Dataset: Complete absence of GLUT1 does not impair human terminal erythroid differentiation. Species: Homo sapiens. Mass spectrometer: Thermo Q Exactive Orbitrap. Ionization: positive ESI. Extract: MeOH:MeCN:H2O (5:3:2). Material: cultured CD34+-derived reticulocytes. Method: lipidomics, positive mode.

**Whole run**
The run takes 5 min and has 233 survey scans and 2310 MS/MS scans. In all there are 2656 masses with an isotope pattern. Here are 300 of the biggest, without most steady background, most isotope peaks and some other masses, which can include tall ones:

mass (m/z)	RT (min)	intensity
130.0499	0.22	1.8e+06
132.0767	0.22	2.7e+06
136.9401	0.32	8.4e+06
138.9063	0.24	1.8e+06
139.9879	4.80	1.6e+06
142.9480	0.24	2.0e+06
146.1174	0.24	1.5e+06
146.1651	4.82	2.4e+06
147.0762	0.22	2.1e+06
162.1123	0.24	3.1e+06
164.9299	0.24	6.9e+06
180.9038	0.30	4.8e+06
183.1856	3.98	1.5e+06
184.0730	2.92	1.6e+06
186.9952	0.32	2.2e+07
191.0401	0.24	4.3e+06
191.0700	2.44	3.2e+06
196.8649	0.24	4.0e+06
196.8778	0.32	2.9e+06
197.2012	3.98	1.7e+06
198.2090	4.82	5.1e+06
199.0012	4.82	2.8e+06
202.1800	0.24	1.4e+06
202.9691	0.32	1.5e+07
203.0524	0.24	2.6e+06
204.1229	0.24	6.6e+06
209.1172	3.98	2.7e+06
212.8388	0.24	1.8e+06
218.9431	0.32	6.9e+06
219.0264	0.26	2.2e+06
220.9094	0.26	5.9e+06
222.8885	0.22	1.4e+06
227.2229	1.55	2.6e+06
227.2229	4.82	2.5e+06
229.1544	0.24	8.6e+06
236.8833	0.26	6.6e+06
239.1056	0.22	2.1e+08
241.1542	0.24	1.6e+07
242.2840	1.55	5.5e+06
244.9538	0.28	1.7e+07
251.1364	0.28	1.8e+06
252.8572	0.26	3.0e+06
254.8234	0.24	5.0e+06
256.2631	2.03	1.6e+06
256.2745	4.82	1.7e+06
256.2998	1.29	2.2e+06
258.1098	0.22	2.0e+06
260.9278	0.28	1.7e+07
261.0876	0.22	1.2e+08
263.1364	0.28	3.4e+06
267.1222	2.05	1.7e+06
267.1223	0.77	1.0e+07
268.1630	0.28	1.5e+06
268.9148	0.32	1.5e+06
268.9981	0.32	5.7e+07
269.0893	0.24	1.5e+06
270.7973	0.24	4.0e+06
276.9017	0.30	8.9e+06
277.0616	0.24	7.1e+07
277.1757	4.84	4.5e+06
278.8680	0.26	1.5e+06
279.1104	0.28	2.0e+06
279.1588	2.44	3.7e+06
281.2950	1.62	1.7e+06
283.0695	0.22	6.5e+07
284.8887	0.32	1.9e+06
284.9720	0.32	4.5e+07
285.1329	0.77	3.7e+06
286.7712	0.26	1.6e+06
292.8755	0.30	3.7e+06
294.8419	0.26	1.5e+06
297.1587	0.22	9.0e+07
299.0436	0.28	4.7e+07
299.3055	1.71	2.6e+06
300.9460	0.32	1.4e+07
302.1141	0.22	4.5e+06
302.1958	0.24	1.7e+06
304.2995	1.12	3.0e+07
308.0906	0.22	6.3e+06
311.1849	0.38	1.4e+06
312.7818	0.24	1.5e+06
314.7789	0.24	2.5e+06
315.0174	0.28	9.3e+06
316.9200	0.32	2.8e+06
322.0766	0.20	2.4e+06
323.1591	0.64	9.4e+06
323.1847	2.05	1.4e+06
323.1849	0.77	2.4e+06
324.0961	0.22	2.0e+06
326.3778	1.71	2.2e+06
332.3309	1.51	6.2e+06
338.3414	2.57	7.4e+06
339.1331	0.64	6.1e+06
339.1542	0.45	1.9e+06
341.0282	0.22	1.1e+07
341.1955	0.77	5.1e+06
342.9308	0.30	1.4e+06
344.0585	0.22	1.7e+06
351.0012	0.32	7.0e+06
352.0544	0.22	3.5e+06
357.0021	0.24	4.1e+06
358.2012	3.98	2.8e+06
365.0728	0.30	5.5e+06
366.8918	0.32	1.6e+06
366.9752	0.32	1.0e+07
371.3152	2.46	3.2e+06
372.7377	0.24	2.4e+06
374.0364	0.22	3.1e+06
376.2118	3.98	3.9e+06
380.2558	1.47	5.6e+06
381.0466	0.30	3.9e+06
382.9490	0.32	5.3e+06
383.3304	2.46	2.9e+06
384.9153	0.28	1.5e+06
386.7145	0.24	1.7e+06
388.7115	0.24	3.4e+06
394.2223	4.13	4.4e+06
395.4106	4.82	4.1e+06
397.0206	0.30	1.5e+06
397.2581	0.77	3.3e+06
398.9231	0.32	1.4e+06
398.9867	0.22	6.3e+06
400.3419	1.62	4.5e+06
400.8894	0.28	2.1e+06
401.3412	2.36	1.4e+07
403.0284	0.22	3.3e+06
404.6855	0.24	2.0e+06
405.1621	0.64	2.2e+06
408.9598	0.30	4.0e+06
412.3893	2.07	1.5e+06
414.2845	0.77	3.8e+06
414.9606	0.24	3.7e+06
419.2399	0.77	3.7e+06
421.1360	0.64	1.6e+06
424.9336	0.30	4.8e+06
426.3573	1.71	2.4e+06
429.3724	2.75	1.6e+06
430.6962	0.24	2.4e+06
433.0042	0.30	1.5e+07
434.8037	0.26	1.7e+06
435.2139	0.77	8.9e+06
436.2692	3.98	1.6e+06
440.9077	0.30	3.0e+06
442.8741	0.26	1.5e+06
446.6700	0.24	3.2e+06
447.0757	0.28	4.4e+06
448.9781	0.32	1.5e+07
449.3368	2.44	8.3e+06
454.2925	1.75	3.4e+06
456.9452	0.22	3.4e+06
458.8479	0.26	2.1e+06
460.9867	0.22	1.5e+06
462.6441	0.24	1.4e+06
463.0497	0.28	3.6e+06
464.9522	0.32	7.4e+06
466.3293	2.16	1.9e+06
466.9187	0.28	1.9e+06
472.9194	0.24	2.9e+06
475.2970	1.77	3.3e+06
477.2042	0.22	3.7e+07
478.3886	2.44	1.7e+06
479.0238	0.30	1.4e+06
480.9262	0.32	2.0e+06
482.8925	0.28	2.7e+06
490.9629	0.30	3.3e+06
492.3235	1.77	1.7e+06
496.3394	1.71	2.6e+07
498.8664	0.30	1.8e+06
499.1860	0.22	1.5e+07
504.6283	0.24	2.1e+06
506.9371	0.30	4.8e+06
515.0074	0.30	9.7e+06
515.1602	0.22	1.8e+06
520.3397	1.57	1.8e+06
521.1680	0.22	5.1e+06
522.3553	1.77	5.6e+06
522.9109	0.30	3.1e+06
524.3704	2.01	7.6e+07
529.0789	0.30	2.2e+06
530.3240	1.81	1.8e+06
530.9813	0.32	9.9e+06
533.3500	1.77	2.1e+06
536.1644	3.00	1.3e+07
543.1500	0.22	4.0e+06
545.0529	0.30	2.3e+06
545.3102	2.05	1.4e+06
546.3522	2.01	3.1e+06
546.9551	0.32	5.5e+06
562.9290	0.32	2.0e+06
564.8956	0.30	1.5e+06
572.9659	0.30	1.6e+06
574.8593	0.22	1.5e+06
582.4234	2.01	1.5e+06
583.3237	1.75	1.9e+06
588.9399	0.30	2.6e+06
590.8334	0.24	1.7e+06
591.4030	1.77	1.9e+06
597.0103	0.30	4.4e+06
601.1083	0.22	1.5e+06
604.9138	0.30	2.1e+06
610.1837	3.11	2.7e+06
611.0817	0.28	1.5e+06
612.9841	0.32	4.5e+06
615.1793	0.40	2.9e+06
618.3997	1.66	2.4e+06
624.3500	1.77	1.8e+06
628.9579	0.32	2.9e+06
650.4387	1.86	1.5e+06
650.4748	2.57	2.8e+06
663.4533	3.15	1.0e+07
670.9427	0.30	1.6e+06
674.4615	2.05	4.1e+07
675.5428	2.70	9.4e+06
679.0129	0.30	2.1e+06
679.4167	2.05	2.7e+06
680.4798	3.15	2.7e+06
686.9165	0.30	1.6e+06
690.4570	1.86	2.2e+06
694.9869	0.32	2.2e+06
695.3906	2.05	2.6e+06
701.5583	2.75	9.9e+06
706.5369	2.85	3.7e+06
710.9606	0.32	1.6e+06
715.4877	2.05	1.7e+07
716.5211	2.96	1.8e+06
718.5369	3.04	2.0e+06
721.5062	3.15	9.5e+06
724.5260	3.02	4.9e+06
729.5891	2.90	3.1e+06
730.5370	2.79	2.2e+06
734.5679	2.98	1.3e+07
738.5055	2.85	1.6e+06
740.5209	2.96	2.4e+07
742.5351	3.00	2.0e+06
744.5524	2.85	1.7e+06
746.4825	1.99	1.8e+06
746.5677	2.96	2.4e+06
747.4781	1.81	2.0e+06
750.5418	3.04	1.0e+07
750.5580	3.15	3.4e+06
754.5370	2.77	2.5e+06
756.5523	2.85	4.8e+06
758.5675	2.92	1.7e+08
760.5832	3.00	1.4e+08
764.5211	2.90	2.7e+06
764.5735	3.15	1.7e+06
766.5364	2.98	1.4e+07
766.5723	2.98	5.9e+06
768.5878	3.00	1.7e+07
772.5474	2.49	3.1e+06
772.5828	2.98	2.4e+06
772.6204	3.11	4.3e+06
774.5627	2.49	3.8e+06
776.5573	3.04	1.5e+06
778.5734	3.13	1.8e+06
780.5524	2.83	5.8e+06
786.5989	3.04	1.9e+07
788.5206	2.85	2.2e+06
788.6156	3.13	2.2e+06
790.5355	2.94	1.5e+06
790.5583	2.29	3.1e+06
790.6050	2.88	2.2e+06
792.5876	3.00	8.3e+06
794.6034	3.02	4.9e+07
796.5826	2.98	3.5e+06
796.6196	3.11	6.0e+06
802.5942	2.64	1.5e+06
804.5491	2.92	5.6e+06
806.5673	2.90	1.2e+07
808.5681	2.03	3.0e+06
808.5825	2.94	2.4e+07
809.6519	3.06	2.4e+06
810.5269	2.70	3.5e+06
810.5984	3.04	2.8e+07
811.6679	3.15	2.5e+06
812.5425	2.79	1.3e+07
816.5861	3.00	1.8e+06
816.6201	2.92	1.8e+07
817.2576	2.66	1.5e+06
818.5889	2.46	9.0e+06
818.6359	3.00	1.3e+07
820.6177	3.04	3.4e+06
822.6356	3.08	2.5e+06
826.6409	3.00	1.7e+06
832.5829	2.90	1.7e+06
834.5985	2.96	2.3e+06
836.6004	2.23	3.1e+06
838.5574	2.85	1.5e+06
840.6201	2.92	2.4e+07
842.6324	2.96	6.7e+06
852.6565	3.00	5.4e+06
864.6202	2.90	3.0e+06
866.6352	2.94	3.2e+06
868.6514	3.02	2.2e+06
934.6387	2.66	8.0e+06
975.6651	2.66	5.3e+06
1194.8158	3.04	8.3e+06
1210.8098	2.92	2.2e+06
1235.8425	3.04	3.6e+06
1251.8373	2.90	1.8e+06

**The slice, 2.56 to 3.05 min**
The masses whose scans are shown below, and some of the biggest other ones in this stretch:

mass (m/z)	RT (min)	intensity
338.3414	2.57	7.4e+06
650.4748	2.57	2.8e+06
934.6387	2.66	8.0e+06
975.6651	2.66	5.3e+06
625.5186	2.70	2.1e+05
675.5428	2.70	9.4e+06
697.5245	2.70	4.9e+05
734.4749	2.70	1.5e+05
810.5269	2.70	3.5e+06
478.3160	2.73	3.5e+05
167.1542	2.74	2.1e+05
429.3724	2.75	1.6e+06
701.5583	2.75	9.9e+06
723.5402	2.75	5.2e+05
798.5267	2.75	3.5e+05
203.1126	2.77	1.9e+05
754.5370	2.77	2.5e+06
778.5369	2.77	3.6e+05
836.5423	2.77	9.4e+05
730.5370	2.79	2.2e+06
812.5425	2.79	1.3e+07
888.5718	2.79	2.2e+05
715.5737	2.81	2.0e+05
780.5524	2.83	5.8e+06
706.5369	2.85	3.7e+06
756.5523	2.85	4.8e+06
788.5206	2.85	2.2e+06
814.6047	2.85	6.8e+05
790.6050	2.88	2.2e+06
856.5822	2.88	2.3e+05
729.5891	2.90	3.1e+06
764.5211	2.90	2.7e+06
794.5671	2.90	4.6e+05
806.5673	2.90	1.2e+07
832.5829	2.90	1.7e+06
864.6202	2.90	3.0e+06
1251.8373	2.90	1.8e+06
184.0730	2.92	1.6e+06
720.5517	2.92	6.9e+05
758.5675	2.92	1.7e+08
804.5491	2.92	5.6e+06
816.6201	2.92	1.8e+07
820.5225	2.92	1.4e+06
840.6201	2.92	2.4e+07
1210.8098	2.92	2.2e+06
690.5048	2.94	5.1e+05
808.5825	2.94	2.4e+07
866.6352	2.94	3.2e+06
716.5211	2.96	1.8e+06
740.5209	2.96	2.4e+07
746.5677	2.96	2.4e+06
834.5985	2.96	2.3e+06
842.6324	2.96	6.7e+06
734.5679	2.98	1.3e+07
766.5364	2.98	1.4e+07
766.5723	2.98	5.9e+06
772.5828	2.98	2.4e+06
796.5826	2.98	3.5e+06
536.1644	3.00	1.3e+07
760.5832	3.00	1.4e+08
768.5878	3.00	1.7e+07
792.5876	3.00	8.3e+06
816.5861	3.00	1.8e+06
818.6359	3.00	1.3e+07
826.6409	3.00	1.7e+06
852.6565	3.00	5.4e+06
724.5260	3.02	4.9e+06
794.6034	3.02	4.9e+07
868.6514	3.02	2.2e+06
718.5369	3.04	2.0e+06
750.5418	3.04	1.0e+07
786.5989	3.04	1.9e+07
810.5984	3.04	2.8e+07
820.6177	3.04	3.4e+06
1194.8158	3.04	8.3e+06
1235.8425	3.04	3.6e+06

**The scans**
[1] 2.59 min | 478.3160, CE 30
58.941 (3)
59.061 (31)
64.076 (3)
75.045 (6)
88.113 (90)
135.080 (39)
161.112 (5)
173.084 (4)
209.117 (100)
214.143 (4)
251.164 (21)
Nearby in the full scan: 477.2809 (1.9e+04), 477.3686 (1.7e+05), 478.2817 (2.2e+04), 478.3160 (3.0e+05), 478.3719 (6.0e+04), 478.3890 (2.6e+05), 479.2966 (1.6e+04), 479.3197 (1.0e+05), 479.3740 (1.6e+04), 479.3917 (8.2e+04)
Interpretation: Best ion formula, uncertain: C27H44NO6+. (p = 0.81) Class: Benzene and substituted derivatives. The spectrum may be mixed.
Peak assignments: 251.164 = C15H23O3+ | 209.117 = C12H17O3+ | 135.080 = C9H11O+ | 75.045 = C3H7O2+

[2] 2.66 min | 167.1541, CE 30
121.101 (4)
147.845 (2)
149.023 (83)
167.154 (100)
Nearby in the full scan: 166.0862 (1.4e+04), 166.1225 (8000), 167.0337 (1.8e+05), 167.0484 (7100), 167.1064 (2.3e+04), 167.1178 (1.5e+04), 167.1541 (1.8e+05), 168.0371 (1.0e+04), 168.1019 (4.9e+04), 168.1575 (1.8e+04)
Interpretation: Best ion formula, uncertain: C10H19N2+. The spectrum may be mixed.

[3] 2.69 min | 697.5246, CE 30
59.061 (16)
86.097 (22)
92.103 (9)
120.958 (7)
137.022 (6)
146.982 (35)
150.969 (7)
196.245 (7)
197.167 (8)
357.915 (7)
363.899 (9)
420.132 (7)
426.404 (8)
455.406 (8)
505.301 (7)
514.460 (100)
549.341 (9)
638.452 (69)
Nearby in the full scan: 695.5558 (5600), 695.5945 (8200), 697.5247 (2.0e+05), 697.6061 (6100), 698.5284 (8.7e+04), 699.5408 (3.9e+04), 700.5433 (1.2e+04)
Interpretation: [M+Na]+ of SM 32:1;O2, C37H75N2O6P. A better scan would help confirm this. (p = 0.92).
Peak assignments: 514.460 = C32H61NNaO2+ loss of C5H14NO4P | 146.982 = C2H5NaO4P+ | 86.097 = C5H12N+ | 59.061 = C2H7N2+

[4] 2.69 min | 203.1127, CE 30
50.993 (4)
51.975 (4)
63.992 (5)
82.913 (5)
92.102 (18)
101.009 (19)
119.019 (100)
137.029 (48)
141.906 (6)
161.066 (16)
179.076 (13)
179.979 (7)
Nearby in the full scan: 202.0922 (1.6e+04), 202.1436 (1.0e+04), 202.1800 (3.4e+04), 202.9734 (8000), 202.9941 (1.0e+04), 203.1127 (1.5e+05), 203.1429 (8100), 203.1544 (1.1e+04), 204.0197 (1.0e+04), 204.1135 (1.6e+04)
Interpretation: Likely magnesium adduct ion: MgC8H19O4+. (p = 0.80)

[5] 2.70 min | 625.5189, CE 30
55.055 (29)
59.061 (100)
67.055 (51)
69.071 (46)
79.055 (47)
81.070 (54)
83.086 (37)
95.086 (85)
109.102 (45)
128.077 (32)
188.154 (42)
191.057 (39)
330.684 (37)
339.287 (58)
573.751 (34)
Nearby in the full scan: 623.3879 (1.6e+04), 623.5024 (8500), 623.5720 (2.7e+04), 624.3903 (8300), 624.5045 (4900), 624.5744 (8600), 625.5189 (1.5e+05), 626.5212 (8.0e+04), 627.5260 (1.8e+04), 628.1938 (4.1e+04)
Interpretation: Ion formula C41H69O4+; adduct and structure open. (p = 0.97). Class: Glycerolipids. A better scan would help confirm this.
Peak assignments: 109.102 = C8H13+ | 95.086 = C7H11+ | 83.086 = C6H11+ | 81.070 = C6H9+ | 79.055 = C6H7+ | 69.071 = C5H9+ | 67.055 = C5H7+ | 55.055 = C4H7+

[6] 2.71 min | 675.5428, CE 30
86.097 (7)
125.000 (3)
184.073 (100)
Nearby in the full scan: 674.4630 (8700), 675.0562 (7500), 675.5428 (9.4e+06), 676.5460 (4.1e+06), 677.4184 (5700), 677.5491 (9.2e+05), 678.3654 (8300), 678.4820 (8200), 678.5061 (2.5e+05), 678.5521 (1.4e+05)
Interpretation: Comes out with scan 3, and the two masses fit one molecule, C37H75N2O6P, as [M+Na]+ there and [M+H]+ here. [M+H]+ of SM 32:1;O2, C37H75N2O6P (rule-based lipid annotation).
Peak assignments: 184.073 = C5H15NO4P+ | 86.097 = C5H12N+

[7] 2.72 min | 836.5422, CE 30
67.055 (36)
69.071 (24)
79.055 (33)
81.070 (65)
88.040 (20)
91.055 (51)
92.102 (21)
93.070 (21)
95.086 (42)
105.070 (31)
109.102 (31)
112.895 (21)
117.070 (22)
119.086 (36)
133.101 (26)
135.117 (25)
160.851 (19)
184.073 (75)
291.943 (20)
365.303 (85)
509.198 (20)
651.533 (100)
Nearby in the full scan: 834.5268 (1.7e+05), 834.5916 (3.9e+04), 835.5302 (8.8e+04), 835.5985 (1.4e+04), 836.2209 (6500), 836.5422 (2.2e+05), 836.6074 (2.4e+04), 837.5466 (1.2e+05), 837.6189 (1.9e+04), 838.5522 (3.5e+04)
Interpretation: PS 40:6, C46H78NO10P, [M+H]+; phosphatidylserine by its class-specific fragments.
Peak assignments: 135.117 = C10H15+ | 133.101 = C10H13+ | 119.086 = C9H11+ | 117.070 = C9H9+ | 109.102 = C8H13+ | 105.070 = C8H9+ | 95.086 = C7H11+ | 93.070 = C7H9+ | 91.055 = C7H7+ | 88.040 = C3H6NO2+ | 81.070 = C6H9+ | 79.055 = C6H7+ | 69.071 = C5H9+ | 67.055 = C5H7+

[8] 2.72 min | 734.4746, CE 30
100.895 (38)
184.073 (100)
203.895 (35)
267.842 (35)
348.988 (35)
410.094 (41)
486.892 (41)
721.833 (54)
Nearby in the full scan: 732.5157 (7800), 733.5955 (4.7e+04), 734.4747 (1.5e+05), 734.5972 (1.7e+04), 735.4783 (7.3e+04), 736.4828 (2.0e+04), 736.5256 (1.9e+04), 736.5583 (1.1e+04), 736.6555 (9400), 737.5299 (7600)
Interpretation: Best ion formula, uncertain: C41H69NO8P+. Some main peaks are unassigned, so the spectrum may be mixed.

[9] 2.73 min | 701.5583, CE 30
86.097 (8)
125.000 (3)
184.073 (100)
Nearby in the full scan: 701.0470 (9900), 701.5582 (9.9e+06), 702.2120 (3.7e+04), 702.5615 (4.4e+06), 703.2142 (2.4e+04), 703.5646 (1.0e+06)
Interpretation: Level 3: SM 34:2;O2 | C39H77N2O6P | [M+H]+.
Peak assignments: 184.073 = C5H15NO4P+ | 86.097 = C5H12N+

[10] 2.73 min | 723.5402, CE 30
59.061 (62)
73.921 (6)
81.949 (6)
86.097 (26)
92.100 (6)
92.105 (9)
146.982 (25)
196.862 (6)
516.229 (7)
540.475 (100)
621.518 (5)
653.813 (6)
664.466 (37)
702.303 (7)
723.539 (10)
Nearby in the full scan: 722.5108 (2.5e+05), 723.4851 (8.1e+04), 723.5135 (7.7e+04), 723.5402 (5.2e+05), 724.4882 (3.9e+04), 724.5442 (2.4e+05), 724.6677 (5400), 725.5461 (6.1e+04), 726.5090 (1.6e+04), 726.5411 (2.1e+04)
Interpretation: Appears at about the same time as scan 9, and together they fit one molecule, C39H77N2O6P, as [M+H]+ there and [M+Na]+ here. That would make the ion C39H77N2NaO6P+.
Peak assignments: 723.539 = precursor | 540.475 = C34H63NNaO2+ loss of C5H14NO4P | 146.982 = C2H5NaO4P+ | 86.097 = C5H12N+ | 59.061 = C2H7N2+

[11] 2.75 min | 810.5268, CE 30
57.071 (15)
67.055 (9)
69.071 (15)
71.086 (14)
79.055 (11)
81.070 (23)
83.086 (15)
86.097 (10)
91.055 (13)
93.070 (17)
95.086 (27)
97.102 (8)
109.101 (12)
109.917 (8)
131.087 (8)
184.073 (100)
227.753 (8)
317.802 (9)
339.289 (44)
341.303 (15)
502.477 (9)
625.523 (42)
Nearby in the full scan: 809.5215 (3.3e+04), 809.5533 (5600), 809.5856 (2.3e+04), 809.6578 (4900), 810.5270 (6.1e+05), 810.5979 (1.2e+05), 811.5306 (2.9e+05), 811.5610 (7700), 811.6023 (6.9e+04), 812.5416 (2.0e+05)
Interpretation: phosphatidylserine; PS 38:5; C44H76NO10P; [M+H]+.
Peak assignments: 109.101 = C8H13+ | 97.102 = C7H13+ | 95.086 = C7H11+ | 93.070 = C7H9+ | 91.055 = C7H7+ | 83.086 = C6H11+ | 81.070 = C6H9+ | 79.055 = C6H7+ | 71.086 = C5H11+ | 69.071 = C5H9+ | 67.055 = C5H7+ | 57.071 = C4H9+

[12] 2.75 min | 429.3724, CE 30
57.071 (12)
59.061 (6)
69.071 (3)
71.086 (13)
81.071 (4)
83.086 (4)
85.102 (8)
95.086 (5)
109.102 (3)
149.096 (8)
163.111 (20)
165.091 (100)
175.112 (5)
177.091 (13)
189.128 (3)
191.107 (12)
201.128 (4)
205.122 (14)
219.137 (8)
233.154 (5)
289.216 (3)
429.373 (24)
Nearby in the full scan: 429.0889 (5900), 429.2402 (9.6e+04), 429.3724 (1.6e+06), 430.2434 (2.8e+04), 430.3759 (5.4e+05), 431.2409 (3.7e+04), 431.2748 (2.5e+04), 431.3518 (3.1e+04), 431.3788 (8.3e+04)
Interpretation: Ion formula C29H49O2+; adduct and structure open. (p = 0.99). Class: Prenol lipids.
Chance of each structure: Cc1c(C)c2c(c(C)c1O)C=CC(C)(CCCC(C)CCCC(C)CCCC(C)C)O2 as [M+H]+, p=0.12 | Tocopherylquinone, CC1=C(C)C(=O)C(CCC(C)(O)CCCC(C)CCCC(C)CCCC(C)C)=C(C)C1=O as [M+H-H2O]+, p=0.09 | Cc1c(C)c2c(c(C)c1O)CCC(C)(CCCC(C)CCCC(C)CCCC(C)(C)O)O2 as [M+H-H2O]+, p=0.04 | 13-hydroxy-alpha-tocopherol, Cc1c(C)c2c(c(C)c1O)CCC(C)(CCCC(C)CCCC(C)CCCC(C)CO)O2 as [M+H-H2O]+, p=0.03 | something else, p=0.72
Peak assignments: 429.373 = precursor | 233.154 = C15H21O2+ loss of C14H28 | 205.122 = C13H17O2+ | 201.128 = C14H17O+ | 191.107 = C12H15O2+ | 177.091 = C11H13O2+ | 175.112 = C12H15O+ | 165.091 = C10H13O2+ | 163.111 = C11H15O+ | 149.096 = C10H13O+ | 95.086 = C7H11+ | 85.102 = C6H13+ | 81.071 = C6H9+ | 71.086 = C5H11+ | 57.071 = C4H9+

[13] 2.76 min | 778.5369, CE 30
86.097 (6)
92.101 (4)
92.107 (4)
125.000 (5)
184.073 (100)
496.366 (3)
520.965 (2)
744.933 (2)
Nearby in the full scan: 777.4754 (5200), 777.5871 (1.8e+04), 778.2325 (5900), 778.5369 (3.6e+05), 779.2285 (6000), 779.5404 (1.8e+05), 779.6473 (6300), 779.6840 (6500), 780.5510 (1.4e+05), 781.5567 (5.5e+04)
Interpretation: Ion formula C42H78NNaO8P+; adduct and structure open. (p = 0.92). Class: Glycerophospholipids. Another ion of the same compound would help confirm this.
Peak assignments: 86.097 = C5H12N+

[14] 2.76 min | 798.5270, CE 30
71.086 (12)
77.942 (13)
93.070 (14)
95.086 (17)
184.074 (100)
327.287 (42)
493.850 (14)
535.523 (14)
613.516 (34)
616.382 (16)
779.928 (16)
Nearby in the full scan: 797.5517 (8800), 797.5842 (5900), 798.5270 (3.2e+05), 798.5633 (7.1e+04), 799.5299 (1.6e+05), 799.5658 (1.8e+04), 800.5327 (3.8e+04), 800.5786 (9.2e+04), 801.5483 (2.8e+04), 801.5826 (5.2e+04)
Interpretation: C43H77NO10P+; most likely C43H76NO10P as [M+H]+. No structure assigned.

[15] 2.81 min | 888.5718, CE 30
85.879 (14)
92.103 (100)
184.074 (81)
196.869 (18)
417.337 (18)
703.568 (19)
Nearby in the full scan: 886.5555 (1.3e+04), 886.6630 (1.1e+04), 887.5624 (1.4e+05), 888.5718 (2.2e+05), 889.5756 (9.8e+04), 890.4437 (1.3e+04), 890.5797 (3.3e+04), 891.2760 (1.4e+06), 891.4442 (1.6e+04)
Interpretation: Best ion formula, uncertain: C50H83NO10P+. A better scan would help confirm this. Some main peaks are unassigned, so the spectrum may be mixed.

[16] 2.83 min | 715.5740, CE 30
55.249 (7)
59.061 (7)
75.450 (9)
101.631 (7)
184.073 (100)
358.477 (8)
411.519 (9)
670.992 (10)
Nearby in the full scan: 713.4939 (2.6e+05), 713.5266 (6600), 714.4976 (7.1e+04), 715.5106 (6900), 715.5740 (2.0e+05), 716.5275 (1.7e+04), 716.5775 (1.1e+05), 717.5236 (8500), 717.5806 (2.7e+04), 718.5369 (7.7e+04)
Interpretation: Likely the lipid SM 35:2;O2 (C40H79N2O6P, [M+H]+). (p = 0.81).
Peak assignments: 184.073 = C5H15NO4P+ | 59.061 = C2H7N2+

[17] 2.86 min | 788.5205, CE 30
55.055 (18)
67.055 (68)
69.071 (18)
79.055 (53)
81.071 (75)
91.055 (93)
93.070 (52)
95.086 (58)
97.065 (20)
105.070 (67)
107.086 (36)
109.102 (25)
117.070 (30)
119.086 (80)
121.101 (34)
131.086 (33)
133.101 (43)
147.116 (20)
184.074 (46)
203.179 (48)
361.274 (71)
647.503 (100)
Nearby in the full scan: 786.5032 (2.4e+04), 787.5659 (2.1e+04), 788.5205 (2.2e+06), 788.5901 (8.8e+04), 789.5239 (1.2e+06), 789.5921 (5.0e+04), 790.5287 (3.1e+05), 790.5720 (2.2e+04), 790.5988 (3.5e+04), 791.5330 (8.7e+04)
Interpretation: Ion formula C45H75NO8P+; adduct and structure open. (p = 1.00). Class: Glycerophospholipids.
Peak assignments: 203.179 = C15H23+ | 184.074 = C5H15NO4P+ | 147.116 = C11H15+ | 133.101 = C10H13+ | 131.086 = C10H11+ | 121.101 = C9H13+ | 119.086 = C9H11+ | 117.070 = C9H9+ | 109.102 = C8H13+ | 107.086 = C8H11+ | 105.070 = C8H9+ | 97.065 = C6H9O+ | 95.086 = C7H11+ | 93.070 = C7H9+ | 91.055 = C7H7+ | 81.071 = C6H9+ | 79.055 = C6H7+ | 69.071 = C5H9+ | 67.055 = C5H7+ | 55.055 = C4H7+

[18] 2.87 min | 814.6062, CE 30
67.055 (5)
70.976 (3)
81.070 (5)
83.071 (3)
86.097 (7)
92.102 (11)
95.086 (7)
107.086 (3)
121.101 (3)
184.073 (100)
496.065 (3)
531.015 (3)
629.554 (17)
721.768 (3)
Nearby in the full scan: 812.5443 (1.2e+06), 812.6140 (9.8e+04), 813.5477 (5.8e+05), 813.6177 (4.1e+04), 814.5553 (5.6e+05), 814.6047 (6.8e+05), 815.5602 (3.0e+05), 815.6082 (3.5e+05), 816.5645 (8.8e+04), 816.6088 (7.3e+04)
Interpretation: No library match. No confident formula.

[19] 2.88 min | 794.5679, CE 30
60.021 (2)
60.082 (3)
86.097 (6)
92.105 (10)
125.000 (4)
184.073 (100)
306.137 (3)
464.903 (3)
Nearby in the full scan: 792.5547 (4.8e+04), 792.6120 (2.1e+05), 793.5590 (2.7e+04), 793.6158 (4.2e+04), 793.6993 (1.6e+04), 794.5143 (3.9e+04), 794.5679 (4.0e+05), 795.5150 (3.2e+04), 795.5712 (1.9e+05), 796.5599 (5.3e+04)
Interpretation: Ion formula C45H81NO8P+; adduct and structure open. (p = 1.00). Class: Glycerophospholipids.
Peak assignments: 184.073 = C5H15NO4P+ | 86.097 = C5H12N+

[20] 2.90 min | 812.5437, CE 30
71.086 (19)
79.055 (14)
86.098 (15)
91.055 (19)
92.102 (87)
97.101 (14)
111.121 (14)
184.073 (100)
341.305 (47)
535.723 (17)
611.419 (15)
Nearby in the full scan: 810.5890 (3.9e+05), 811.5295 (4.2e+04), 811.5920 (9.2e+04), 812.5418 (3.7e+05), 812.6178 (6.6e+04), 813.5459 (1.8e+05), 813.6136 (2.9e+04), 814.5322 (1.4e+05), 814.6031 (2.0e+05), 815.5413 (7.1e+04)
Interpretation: Tentatively the lipid PS 38:4 (C44H78NO10P, [M+H]+).

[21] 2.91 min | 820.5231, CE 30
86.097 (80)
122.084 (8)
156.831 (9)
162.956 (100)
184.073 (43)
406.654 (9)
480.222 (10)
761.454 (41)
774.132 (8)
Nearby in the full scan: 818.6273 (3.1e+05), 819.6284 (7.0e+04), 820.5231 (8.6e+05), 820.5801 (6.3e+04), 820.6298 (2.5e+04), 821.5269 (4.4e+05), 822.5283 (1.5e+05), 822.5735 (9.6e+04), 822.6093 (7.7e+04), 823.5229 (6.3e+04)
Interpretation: Ion formula C42H81KNNaO8P+; adduct and structure open. Another ion of the same compound would help confirm this. (p = 0.93).
Peak assignments: 761.454 = C39H72KNaO8P+ loss of C3H9N | 86.097 = C5H12N+

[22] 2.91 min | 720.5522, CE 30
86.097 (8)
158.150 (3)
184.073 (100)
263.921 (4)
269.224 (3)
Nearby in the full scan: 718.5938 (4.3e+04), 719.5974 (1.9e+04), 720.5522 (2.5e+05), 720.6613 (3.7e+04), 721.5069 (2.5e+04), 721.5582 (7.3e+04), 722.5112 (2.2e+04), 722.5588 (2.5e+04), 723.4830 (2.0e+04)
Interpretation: Fragments are those of a phosphatidylcholine. Mass fits PC 31:0, C39H78NO8P, as [M+H]+. Only the total of carbons and double bonds is known.
Peak assignments: 184.073 = C5H15NO4P+ | 86.097 = C5H12N+

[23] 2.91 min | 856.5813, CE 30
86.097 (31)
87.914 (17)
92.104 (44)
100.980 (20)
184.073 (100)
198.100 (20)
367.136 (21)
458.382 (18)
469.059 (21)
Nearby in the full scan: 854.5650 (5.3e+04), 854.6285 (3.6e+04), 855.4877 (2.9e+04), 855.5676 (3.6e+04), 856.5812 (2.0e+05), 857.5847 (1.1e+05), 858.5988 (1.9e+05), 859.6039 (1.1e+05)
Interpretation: Level 3: PC 42:9 | C50H82NO8P | [M+H]+.
Peak assignments: 184.073 = C5H15NO4P+ | 86.097 = C5H12N+

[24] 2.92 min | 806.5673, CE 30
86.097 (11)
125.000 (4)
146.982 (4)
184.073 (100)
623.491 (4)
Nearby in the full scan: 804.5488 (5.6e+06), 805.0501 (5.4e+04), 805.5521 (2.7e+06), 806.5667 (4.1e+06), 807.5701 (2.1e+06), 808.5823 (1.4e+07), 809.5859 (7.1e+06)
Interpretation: [M+H]+ of PC 38:6, C46H80NO8P. (p = 0.97).
Peak assignments: 184.073 = C5H15NO4P+ | 86.097 = C5H12N+

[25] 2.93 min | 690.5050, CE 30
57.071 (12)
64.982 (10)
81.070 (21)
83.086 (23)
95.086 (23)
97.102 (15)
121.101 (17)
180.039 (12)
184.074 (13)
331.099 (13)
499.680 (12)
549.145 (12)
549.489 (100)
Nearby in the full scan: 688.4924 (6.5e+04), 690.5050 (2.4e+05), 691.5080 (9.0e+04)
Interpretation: Ion formula C37H73NO8P+; adduct and structure open. (p = 0.95). Class: Glycerophospholipids.
Peak assignments: 549.489 = C35H65O4+ loss of C2H8NO4P | 184.074 = C5H15NO4P+ | 121.101 = C9H13+ | 97.102 = C7H13+ | 95.086 = C7H11+ | 83.086 = C6H11+ | 81.070 = C6H9+ | 57.071 = C4H9+

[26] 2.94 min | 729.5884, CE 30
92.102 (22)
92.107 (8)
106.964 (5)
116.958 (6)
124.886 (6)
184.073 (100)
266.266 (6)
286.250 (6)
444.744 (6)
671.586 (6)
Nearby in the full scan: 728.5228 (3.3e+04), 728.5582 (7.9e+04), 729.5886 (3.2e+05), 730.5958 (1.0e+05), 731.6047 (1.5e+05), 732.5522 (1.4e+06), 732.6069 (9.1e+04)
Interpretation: Fragments are those of a sphingomyelin. Mass fits SM 36:2;O2, C41H81N2O6P, as [M+H]+.
Peak assignments: 671.586 = C39H80N2O4P+ loss of C2H2O2 | 184.073 = C5H15NO4P+

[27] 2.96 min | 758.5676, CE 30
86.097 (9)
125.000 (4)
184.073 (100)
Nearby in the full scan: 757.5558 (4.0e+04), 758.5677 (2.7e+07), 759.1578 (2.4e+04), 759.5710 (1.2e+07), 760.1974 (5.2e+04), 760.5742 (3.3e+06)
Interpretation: PC 34:2, C42H80NO8P, [M+H]+; phosphatidylcholine by its class-specific fragments.
Peak assignments: 184.073 = C5H15NO4P+ | 125.000 = C2H6O4P+ | 86.097 = C5H12N+

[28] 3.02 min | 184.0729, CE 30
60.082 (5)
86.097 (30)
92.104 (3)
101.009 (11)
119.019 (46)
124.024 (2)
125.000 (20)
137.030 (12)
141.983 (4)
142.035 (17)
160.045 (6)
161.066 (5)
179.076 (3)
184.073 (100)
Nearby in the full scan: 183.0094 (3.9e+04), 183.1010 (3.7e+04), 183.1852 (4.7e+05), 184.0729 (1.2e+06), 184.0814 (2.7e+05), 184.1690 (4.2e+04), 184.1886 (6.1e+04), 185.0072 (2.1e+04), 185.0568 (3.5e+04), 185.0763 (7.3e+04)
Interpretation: Elutes with scan 24, which has this ion among its fragments, so it may be a piece formed before the scan. Without that clue: Ion formula C5H15NO4P+; adduct and structure open. May be an in-source fragment.

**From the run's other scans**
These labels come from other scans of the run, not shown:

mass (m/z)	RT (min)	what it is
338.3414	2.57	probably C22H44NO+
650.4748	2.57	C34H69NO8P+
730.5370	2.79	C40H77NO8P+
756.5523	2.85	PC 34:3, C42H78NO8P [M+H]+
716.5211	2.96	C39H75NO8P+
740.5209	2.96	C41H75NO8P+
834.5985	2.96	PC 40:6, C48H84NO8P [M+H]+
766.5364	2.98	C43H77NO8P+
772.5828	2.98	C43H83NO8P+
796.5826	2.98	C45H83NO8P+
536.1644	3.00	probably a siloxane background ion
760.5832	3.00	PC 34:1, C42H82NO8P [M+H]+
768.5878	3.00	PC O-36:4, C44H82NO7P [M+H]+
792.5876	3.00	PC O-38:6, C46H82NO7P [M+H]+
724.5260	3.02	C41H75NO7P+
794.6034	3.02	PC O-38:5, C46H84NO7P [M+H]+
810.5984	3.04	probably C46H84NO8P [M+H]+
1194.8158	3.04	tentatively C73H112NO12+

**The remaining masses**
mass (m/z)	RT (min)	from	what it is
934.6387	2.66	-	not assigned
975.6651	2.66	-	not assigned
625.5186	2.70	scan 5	probably C41H69O4+
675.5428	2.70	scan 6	SM 32:1;O2, C37H75N2O6P [M+H]+
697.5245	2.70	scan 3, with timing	probably [M+Na]+ of the molecule that gives 675.5428 (SM 32:1;O2)
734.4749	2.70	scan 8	tentatively C41H69NO8P+ (the spectrum may be mixed)
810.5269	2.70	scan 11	PS 38:5, C44H76NO10P [M+H]+
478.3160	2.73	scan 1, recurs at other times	tentatively C27H44NO6+ (the spectrum may be mixed) (perhaps background, or a peak's tail)
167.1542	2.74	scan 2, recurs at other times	tentatively C10H19N2+ (the spectrum may be mixed) (perhaps background, or a peak's tail)
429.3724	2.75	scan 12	C29H49O2+
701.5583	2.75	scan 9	SM 34:2;O2, C39H77N2O6P [M+H]+
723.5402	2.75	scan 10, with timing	probably [M+Na]+ of the molecule that gives 701.5583 (SM 34:2;O2)
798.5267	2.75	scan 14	probably C43H76NO10P [M+H]+
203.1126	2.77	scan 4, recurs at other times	probably a magnesium adduct ion (perhaps background, or a peak's tail)
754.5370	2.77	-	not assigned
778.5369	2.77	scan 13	probably C42H78NNaO8P+
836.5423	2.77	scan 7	PS 40:6, C46H78NO10P [M+H]+
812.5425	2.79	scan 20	tentatively PS 38:4, C44H78NO10P [M+H]+
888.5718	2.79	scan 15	tentatively C50H83NO10P+ (the spectrum may be mixed)
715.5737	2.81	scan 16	likely SM 35:2;O2, C40H79N2O6P [M+H]+
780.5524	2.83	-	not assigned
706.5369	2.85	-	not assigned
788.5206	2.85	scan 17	C45H75NO8P+
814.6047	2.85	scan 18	not assigned
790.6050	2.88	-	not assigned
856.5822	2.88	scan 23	PC 42:9, C50H82NO8P [M+H]+
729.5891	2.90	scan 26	SM 36:2;O2, C41H81N2O6P [M+H]+
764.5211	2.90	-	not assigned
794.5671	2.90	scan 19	C45H81NO8P+
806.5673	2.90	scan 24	PC 38:6, C46H80NO8P [M+H]+
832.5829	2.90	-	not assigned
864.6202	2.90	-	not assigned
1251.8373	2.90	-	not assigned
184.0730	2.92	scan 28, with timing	C5H15NO4P+, probably an in-source fragment of the molecule that gives 806.5673 (PC 38:6)
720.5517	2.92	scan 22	PC 31:0, C39H78NO8P [M+H]+
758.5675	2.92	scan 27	PC 34:2, C42H80NO8P [M+H]+
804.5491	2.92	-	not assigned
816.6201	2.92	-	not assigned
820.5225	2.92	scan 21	probably C42H81KNNaO8P+
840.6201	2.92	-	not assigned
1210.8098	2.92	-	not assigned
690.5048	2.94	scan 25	C37H73NO8P+
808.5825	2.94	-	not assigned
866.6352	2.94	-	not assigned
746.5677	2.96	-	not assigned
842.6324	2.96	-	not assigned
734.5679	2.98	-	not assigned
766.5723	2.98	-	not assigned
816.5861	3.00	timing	probably [M+Na]+ of the molecule that gives 794.6034 (PC O-38:5)
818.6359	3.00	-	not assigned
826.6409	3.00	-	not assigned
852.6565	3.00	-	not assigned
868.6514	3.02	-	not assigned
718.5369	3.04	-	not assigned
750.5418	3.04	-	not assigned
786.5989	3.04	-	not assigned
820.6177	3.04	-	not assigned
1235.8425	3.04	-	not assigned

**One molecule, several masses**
- At 2.70 min, 2 masses probably come from one molecule, SM 32:1;O2 (C37H75N2O6P): 675.5428 [M+H]+ and 697.5245 [M+Na]+.
- At 2.75 min, 2 masses probably come from one molecule, SM 34:2;O2 (C39H77N2O6P): 701.5583 [M+H]+ and 723.5402 [M+Na]+.
- At 2.90 min, 2 masses probably come from one molecule, PC 38:6 (C46H80NO8P): 806.5673 [M+H]+ and 184.0730 fragment.
- At 3.02 min, 2 masses probably come from one molecule, PC O-38:5 (C46H84NO7P): 794.6034 [M+H]+ and 816.5861 [M+Na]+.